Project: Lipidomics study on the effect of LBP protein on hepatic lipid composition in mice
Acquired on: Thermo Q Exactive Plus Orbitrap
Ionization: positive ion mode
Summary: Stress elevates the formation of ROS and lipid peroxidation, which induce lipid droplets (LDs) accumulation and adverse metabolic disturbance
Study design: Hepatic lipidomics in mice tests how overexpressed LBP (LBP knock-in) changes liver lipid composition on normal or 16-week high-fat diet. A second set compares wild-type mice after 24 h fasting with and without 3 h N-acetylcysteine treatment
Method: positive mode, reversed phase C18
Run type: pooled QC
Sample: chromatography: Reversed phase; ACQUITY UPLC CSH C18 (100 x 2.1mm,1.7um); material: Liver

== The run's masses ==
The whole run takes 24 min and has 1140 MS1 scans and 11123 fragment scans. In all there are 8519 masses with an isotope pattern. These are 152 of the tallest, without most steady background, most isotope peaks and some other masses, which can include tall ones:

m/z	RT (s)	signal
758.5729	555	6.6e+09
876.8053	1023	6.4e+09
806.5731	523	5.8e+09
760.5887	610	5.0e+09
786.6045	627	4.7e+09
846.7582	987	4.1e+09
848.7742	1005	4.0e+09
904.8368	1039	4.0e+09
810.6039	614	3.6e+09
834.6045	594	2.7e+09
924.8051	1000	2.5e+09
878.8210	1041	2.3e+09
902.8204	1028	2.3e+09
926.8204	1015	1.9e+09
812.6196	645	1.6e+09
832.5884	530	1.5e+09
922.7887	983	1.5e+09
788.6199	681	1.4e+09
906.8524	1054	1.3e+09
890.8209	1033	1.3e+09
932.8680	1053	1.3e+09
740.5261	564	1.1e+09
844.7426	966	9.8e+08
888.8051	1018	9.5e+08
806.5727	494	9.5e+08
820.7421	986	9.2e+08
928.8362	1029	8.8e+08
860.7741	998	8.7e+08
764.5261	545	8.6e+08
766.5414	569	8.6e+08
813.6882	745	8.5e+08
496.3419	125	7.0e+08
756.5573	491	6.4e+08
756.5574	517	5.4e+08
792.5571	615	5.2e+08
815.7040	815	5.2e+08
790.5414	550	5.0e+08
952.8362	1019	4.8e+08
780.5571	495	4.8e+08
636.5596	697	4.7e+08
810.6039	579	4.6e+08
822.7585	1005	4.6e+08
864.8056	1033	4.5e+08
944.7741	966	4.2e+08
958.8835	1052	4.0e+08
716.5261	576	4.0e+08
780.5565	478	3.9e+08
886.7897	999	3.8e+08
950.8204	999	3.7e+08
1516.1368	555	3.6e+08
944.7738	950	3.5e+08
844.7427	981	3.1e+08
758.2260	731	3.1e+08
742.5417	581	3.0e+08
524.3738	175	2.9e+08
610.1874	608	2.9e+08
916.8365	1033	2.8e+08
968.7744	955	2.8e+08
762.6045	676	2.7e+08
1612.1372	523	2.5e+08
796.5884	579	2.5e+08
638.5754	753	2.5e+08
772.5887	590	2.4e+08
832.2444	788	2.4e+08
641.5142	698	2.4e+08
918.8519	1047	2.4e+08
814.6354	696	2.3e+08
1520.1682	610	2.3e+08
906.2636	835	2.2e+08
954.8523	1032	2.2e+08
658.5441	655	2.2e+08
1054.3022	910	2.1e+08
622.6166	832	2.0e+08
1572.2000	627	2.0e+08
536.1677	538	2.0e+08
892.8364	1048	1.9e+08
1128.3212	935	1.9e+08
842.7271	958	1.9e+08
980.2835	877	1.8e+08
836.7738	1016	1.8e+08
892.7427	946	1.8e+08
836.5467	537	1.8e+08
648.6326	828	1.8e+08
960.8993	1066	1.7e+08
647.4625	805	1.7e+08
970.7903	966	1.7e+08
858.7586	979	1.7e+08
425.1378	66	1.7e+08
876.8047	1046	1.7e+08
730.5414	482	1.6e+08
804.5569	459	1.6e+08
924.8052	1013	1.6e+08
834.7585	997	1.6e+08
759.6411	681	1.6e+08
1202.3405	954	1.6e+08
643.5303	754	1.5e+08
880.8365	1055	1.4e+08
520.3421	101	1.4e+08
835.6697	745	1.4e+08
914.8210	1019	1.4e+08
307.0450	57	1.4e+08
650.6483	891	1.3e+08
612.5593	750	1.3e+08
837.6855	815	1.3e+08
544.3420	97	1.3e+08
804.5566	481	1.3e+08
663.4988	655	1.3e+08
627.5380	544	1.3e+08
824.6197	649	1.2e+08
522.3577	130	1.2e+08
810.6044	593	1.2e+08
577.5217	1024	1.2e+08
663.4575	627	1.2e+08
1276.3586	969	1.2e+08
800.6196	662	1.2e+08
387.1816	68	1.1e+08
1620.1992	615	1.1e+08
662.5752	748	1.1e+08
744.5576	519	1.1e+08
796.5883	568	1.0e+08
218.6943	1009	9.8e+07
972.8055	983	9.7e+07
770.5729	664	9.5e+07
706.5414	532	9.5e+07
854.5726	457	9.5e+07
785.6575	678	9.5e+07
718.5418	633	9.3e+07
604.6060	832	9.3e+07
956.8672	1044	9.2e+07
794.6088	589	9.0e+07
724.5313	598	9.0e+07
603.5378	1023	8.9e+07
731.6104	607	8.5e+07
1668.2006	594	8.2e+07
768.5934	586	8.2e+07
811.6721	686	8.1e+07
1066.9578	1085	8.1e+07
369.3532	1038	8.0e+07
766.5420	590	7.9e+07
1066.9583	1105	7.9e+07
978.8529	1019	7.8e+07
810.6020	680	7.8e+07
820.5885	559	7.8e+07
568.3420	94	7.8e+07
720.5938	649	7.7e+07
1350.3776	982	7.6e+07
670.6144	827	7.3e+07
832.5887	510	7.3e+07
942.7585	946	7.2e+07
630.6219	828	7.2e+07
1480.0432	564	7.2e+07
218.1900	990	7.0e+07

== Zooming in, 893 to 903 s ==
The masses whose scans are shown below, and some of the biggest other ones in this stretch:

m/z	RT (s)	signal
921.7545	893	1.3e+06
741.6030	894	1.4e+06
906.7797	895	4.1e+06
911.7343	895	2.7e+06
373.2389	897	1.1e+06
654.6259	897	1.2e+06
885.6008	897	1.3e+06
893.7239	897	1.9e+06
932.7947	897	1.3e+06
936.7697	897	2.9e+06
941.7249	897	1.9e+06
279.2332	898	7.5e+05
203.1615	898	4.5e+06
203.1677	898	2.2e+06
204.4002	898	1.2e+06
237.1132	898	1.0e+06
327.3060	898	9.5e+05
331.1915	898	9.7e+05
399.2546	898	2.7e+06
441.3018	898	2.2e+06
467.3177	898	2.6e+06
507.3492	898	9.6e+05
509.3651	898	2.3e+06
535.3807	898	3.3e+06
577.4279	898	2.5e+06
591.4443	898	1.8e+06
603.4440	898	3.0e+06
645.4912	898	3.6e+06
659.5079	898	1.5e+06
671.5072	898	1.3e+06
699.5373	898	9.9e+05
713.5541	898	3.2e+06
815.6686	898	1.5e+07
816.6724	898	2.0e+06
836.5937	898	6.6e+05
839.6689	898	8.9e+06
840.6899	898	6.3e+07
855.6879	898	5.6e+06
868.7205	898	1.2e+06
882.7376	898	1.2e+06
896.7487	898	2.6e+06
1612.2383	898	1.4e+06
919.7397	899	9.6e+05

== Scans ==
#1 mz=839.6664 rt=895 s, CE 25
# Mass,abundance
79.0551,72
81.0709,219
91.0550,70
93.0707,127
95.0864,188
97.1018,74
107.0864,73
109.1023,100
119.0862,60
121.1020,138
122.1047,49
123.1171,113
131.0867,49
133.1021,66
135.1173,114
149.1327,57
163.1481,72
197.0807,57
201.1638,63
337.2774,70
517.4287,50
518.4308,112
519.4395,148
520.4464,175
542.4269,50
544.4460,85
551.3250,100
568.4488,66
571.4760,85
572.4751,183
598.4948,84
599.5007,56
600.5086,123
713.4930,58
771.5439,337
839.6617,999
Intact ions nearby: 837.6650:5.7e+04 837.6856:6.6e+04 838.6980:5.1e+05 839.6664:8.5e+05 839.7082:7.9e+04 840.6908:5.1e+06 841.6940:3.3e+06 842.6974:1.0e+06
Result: By mass alone: 133.1021 C10H13+, 131.0867 C10H11+, 121.1020 C9H13+, 119.0862 C9H11+, 109.1023 C8H13+, 107.0864 C8H11+, 97.1018 C7H13+, 95.0864 C7H11+, 93.0707 C7H9+, 91.0550 C7H7+, 81.0709 C6H9+, 79.0551 C6H7+. Often a marker: 91.0550 (benzyl or tropylium); isomers are possible.

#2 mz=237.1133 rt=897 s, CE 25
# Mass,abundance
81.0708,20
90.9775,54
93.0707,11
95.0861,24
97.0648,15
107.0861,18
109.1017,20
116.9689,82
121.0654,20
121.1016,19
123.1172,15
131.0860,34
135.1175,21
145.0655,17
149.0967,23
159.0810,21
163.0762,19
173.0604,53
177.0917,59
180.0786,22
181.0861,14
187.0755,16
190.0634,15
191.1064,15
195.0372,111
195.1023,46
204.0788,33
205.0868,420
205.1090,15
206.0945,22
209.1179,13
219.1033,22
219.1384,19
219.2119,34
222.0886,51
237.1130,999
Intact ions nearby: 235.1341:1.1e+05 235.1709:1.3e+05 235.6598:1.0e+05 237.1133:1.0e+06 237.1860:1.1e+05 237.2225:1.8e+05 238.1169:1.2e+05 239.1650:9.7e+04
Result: Composition C13H17O4+; not identified further. Confidence 1.00.
Annotated peaks:
  81.0708: C6H9+ loss of C7H8O4
  95.0861: C7H11+ loss of C6H6O4
  107.0861: C8H11+ loss of C5H6O4
  109.1017: C8H13+ loss of C5H4O4
  121.0654: C8H9O+ loss of C5H8O3
  121.1016: C9H13+ loss of C4H4O4
  131.0860: C10H11+ loss of C3H6O4
  135.1175: C10H15+ loss of C3H2O4
  145.0655: C10H9O+ loss of C3H8O3
  149.0967: C10H13O+ loss of C3H4O3
  159.0810: C11H11O+ loss of C2H6O3
  163.0762: C10H11O2+ loss of C3H6O2
  173.0604: C11H9O2+
  177.0917: C11H13O2+ loss of C2H4O2
  195.1023: C11H15O3+ loss of C2H2O
  205.0868: C12H13O3+ loss of CH4O
  219.1033: C13H15O3+ loss of H2O
  237.1130: C13H17O4+ precursor

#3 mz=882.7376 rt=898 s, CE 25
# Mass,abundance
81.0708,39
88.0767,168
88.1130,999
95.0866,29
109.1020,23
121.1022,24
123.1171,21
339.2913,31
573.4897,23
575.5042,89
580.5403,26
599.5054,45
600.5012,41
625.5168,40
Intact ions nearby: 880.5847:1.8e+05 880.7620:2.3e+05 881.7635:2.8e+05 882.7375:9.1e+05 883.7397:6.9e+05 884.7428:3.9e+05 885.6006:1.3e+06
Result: By mass alone: 88.1130 C5H14N+, 88.0767 C4H10NO+.

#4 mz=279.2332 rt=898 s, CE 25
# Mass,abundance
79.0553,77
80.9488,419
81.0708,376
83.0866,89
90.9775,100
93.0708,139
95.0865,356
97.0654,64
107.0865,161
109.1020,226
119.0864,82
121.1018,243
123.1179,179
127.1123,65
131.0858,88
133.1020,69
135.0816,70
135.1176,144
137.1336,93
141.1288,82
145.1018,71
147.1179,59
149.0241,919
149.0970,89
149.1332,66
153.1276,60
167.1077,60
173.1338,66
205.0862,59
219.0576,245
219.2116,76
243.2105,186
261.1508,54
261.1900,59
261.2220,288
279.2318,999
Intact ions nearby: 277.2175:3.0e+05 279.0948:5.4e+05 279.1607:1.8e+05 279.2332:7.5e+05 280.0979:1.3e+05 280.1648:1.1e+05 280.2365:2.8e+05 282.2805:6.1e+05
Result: Composition C18H31O2+; not identified further.

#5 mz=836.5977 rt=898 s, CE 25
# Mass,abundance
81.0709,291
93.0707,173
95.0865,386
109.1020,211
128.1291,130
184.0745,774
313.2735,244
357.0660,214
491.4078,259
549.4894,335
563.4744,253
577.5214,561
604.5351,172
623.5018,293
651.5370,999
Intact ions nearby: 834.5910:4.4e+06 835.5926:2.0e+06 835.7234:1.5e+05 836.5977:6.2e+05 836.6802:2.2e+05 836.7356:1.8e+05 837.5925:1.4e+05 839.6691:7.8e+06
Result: By mass alone: 109.1020 C8H13+, 95.0865 C7H11+, 93.0707 C7H9+, 81.0709 C6H9+.

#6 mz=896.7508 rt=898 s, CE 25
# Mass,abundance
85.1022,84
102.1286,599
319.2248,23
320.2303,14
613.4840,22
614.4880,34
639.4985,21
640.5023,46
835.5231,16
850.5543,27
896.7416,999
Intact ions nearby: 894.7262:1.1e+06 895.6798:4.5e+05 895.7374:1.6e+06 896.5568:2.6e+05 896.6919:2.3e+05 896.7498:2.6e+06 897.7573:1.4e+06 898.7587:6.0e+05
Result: By mass alone: 102.1286 C6H16N+, 85.1022 C6H13+.

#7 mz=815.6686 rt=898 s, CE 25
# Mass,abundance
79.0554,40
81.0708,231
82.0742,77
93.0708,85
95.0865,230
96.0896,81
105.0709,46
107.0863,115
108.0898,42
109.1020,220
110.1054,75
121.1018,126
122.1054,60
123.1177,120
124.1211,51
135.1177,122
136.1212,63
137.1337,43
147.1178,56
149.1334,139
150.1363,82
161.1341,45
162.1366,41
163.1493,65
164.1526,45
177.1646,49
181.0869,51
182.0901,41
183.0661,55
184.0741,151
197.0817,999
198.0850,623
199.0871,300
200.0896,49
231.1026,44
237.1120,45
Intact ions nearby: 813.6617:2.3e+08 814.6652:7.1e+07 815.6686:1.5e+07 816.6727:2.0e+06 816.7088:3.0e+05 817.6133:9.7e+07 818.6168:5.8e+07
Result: By mass alone: 163.1493 C12H19+, 149.1334 C11H17+, 147.1178 C11H15+, 135.1177 C10H15+, 123.1177 C9H15+, 121.1018 C9H13+, 109.1020 C8H13+, 107.0863 C8H11+, 95.0865 C7H11+, 93.0708 C7H9+, 81.0708 C6H9+.

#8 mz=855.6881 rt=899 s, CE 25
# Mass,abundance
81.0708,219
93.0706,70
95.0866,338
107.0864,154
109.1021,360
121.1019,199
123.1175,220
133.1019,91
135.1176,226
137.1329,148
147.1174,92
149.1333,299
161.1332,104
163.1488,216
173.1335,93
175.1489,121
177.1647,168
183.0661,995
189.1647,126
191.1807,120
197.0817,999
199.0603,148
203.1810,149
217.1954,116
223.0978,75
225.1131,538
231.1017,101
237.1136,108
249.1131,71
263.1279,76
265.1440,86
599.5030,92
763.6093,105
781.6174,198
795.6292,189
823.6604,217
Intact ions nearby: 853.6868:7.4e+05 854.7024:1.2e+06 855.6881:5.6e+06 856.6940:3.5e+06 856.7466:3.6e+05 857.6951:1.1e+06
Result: Tentative composition C52H96KO6+.
Annotated peaks:
  81.0708: C6H9+
  93.0706: C7H9+
  95.0866: C7H11+
  107.0864: C8H11+
  109.1021: C8H13+
  121.1019: C9H13+
  123.1175: C9H15+
  133.1019: C10H13+
  135.1176: C10H15+
  137.1329: C10H17+
  147.1174: C11H15+
  149.1333: C11H17+
  161.1332: C12H17+
  163.1488: C12H19+
  173.1335: C13H17+
  175.1489: C13H19+
  177.1647: C13H21+
  183.0661: C9H11O4+
  189.1647: C14H21+
  191.1807: C14H23+
  197.0817: C10H13O4+
  203.1810: C15H23+
  223.0978: C12H15O4+
  225.1131: C12H17O4+
  231.1017: C9H20KO4+
  237.1136: C13H17O4+
  781.6174: C48H86KO5+ loss of C4H10O

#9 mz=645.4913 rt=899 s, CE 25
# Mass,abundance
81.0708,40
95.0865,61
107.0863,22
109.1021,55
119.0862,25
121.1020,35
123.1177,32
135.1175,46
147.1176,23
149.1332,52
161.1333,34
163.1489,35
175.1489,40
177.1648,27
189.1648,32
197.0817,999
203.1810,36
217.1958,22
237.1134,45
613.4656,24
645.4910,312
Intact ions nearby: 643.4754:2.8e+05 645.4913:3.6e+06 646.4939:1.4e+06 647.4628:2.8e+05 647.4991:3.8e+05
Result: Tentative composition C41H66NaO4+. This ion alone may not settle the call. Confidence 0.62.
Annotated peaks:
  95.0865: C7H11+
  109.1021: C8H13+
  135.1175: C10H15+
  149.1332: C11H17+
  197.0817: C10H13O4+
  237.1134: C13H17O4+
  645.4910: C41H66NaO4+ precursor

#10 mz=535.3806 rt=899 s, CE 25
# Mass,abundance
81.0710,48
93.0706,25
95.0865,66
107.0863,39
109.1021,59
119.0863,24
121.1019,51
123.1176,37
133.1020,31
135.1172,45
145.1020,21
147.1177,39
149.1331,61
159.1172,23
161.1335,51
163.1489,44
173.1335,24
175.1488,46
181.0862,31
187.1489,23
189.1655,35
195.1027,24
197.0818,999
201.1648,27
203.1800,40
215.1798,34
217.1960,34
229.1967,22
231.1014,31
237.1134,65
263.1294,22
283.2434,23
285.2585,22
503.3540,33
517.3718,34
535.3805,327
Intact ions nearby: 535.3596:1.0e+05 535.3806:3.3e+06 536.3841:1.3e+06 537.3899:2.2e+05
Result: Tentative composition C35H51O4+. Confidence 0.69.
Annotated peaks:
  81.0710: C6H9+
  95.0865: C7H11+
  109.1021: C8H13+
  121.1019: C9H13+
  135.1172: C10H15+
  149.1331: C11H17+
  161.1335: C12H17+
  163.1489: C12H19+
  175.1488: C13H19+
  197.0818: C10H13O4+
  237.1134: C13H17O4+
  535.3805: C35H51O4+ precursor

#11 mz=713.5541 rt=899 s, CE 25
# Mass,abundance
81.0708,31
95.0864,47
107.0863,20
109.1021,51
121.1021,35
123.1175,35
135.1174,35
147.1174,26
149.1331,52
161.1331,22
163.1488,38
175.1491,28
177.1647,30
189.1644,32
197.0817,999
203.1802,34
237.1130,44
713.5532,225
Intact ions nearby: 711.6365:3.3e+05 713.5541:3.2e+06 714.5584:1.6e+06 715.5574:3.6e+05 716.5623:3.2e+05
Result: Tentative composition C48H73O4+. Confidence 0.55.
Annotated peaks:
  95.0864: C7H11+
  109.1021: C8H13+
  149.1331: C11H17+
  197.0817: C10H13O4+
  713.5532: C48H73O4+ precursor

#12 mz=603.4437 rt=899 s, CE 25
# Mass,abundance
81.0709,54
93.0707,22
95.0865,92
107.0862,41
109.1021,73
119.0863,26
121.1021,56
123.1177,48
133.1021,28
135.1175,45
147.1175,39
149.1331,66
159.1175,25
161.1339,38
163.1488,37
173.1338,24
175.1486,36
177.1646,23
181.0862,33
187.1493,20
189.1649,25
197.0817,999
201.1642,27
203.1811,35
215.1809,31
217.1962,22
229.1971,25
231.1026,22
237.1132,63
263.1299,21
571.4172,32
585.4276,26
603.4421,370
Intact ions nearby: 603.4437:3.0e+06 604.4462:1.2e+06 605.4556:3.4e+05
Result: Tentative composition C40H59O4+. Confidence 0.59.
Annotated peaks:
  81.0709: C6H9+
  95.0865: C7H11+
  107.0862: C8H11+
  109.1021: C8H13+
  121.1021: C9H13+
  123.1177: C9H15+
  135.1175: C10H15+
  149.1331: C11H17+
  197.0817: C10H13O4+
  237.1132: C13H17O4+
  603.4421: C40H59O4+ precursor

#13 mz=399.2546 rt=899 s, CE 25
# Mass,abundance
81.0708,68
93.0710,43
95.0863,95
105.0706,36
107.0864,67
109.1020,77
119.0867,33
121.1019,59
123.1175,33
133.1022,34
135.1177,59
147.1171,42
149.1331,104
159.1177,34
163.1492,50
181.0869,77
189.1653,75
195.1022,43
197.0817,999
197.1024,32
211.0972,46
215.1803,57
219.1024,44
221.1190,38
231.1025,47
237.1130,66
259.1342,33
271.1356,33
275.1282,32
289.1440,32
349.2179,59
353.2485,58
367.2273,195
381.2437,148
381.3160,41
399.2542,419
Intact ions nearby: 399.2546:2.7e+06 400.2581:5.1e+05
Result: Composition C25H35O4+; not identified further. Confidence 0.98.
Annotated peaks:
  81.0708: C6H9+
  93.0710: C7H9+
  95.0863: C7H11+
  107.0864: C8H11+
  109.1020: C8H13+
  121.1019: C9H13+
  135.1177: C10H15+
  149.1331: C11H17+
  163.1492: C12H19+
  181.0869: C10H13O3+
  189.1653: C14H21+
  197.0817: C10H13O4+
  215.1803: C16H23+ loss of C9H12O4
  349.2179: C24H29O2+
  399.2542: C25H35O4+ precursor

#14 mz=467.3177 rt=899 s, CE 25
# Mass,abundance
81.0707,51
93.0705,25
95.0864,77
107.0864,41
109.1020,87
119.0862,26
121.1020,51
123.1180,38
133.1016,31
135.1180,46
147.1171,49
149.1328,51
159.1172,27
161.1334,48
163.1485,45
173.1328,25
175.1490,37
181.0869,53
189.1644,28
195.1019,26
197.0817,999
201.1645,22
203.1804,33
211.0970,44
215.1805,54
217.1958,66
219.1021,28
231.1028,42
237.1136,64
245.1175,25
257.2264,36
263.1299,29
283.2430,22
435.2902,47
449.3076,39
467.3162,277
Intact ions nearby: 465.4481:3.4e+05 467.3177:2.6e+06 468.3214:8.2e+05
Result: Composition C30H43O4+; not identified further. Confidence 0.90.
Annotated peaks:
  81.0707: C6H9+
  95.0864: C7H11+
  107.0864: C8H11+
  109.1020: C8H13+
  121.1020: C9H13+
  135.1180: C10H15+
  147.1171: C11H15+
  161.1334: C12H17+
  181.0869: C10H13O3+
  197.0817: C10H13O4+
  215.1805: C16H23+
  231.1028: C14H15O3+
  237.1136: C13H17O4+
  467.3162: C30H43O4+ precursor

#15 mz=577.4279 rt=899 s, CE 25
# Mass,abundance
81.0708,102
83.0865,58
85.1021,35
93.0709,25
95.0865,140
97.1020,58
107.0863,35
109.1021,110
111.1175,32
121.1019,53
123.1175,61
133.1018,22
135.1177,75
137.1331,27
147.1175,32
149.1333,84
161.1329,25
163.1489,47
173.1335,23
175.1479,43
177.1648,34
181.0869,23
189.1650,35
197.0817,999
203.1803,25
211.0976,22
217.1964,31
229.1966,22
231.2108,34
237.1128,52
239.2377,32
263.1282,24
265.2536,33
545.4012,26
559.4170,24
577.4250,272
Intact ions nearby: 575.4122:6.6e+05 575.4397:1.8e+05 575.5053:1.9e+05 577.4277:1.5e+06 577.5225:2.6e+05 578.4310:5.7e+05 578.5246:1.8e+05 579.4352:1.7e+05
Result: Composition C38H57O4+; not identified further. Confidence 0.96.
Annotated peaks:
  81.0708: C6H9+
  83.0865: C6H11+
  95.0865: C7H11+
  97.1020: C7H13+
  109.1021: C8H13+
  121.1019: C9H13+
  123.1175: C9H15+
  135.1177: C10H15+
  149.1333: C11H17+
  163.1489: C12H19+
  197.0817: C10H13O4+
  577.4250: C38H57O4+ precursor

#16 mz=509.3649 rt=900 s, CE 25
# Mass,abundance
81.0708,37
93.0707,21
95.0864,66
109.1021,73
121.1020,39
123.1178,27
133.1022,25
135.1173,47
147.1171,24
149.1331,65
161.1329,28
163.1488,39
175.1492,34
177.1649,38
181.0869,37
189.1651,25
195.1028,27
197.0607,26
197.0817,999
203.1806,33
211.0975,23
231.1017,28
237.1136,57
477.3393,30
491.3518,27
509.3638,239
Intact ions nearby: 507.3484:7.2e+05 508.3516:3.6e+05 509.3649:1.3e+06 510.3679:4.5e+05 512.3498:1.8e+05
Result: Tentative composition C33H49O4+. Confidence 0.59.
Annotated peaks:
  95.0864: C7H11+
  109.1021: C8H13+
  135.1173: C10H15+
  149.1331: C11H17+
  197.0817: C10H13O4+
  237.1136: C13H17O4+
  509.3638: C33H49O4+ precursor

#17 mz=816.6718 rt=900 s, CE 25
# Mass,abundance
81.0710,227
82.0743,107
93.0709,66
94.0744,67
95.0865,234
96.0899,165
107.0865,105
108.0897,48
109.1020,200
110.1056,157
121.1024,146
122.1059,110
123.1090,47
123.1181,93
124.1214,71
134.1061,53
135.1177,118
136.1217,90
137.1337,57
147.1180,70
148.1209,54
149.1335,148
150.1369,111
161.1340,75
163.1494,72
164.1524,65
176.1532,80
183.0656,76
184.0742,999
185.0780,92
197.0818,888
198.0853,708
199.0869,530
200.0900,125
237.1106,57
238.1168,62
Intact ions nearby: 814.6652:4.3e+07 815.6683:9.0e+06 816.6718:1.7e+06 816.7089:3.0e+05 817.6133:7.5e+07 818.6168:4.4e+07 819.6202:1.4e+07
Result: By mass alone: 163.1494 C12H19+, 161.1340 C12H17+, 149.1335 C11H17+, 147.1180 C11H15+, 137.1337 C10H17+, 135.1177 C10H15+, 123.1181 C9H15+, 121.1024 C9H13+, 109.1020 C8H13+, 107.0865 C8H11+, 95.0865 C7H11+, 93.0709 C7H9+, 81.0710 C6H9+.

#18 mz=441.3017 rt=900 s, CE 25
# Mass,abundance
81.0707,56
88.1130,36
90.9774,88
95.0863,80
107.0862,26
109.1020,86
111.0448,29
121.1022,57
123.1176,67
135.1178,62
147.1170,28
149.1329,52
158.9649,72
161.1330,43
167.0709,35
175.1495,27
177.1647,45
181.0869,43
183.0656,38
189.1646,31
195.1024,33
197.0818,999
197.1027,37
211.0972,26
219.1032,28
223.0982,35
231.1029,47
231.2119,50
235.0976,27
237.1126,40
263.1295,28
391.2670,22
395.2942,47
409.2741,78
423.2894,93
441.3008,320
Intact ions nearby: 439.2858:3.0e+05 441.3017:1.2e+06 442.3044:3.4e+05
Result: Tentative composition C28H41O4+. Confidence 0.89.
Annotated peaks:
  81.0707: C6H9+
  95.0863: C7H11+
  109.1020: C8H13+
  121.1022: C9H13+
  123.1176: C9H15+
  135.1178: C10H15+
  149.1329: C11H17+
  161.1330: C12H17+
  177.1647: C13H21+
  181.0869: C10H13O3+
  197.0818: C10H13O4+
  231.1029: C14H15O3+
  231.2119: C17H27+
  441.3008: C28H41O4+ precursor

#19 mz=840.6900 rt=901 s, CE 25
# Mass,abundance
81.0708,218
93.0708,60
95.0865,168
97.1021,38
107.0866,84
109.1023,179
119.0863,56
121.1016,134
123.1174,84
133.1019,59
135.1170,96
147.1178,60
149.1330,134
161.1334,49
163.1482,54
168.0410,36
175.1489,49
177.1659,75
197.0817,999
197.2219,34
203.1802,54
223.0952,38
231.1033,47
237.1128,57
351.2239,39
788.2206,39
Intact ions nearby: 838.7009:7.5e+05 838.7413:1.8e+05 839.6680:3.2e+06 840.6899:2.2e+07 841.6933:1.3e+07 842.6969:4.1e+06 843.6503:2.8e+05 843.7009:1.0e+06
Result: By mass alone: 147.1178 C11H15+, 133.1019 C10H13+, 123.1174 C9H15+, 121.1016 C9H13+, 119.0863 C9H11+, 109.1023 C8H13+, 107.0866 C8H11+, 95.0865 C7H11+, 93.0708 C7H9+, 81.0708 C6H9+.

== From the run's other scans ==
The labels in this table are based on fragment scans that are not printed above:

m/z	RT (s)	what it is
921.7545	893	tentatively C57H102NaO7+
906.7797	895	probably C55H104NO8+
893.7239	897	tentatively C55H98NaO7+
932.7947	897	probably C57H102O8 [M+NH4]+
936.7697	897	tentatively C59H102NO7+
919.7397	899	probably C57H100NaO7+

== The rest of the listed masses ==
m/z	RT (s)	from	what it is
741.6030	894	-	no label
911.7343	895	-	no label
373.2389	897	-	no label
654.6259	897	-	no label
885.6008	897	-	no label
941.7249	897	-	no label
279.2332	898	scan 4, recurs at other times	probably C18H31O2+ (perhaps background, or a peak's tail)
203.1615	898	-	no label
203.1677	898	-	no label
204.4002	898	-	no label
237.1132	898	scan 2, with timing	C13H17O4+, probably an in-source fragment of the molecule that gives 855.6879 (tentatively C52H96KO6+)
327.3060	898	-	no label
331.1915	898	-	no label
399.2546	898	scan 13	C25H35O4+
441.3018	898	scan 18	tentatively C28H41O4+
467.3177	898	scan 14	C30H43O4+
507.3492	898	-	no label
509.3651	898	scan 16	tentatively C33H49O4+
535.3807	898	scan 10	tentatively C35H51O4+
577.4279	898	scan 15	C38H57O4+
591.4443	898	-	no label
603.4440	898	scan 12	tentatively C40H59O4+
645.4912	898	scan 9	tentatively C41H66NaO4+
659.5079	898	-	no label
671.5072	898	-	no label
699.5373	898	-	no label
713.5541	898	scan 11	tentatively C48H73O4+
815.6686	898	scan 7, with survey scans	probably an isotope peak of 812.6590
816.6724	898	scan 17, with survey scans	probably an isotope peak of 812.6590
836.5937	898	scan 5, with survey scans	probably an isotope peak of 833.5876
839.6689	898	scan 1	no label
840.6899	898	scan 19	no label
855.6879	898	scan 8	tentatively C52H96KO6+
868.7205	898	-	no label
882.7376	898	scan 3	no label
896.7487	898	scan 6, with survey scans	probably an isotope peak of 895.7393
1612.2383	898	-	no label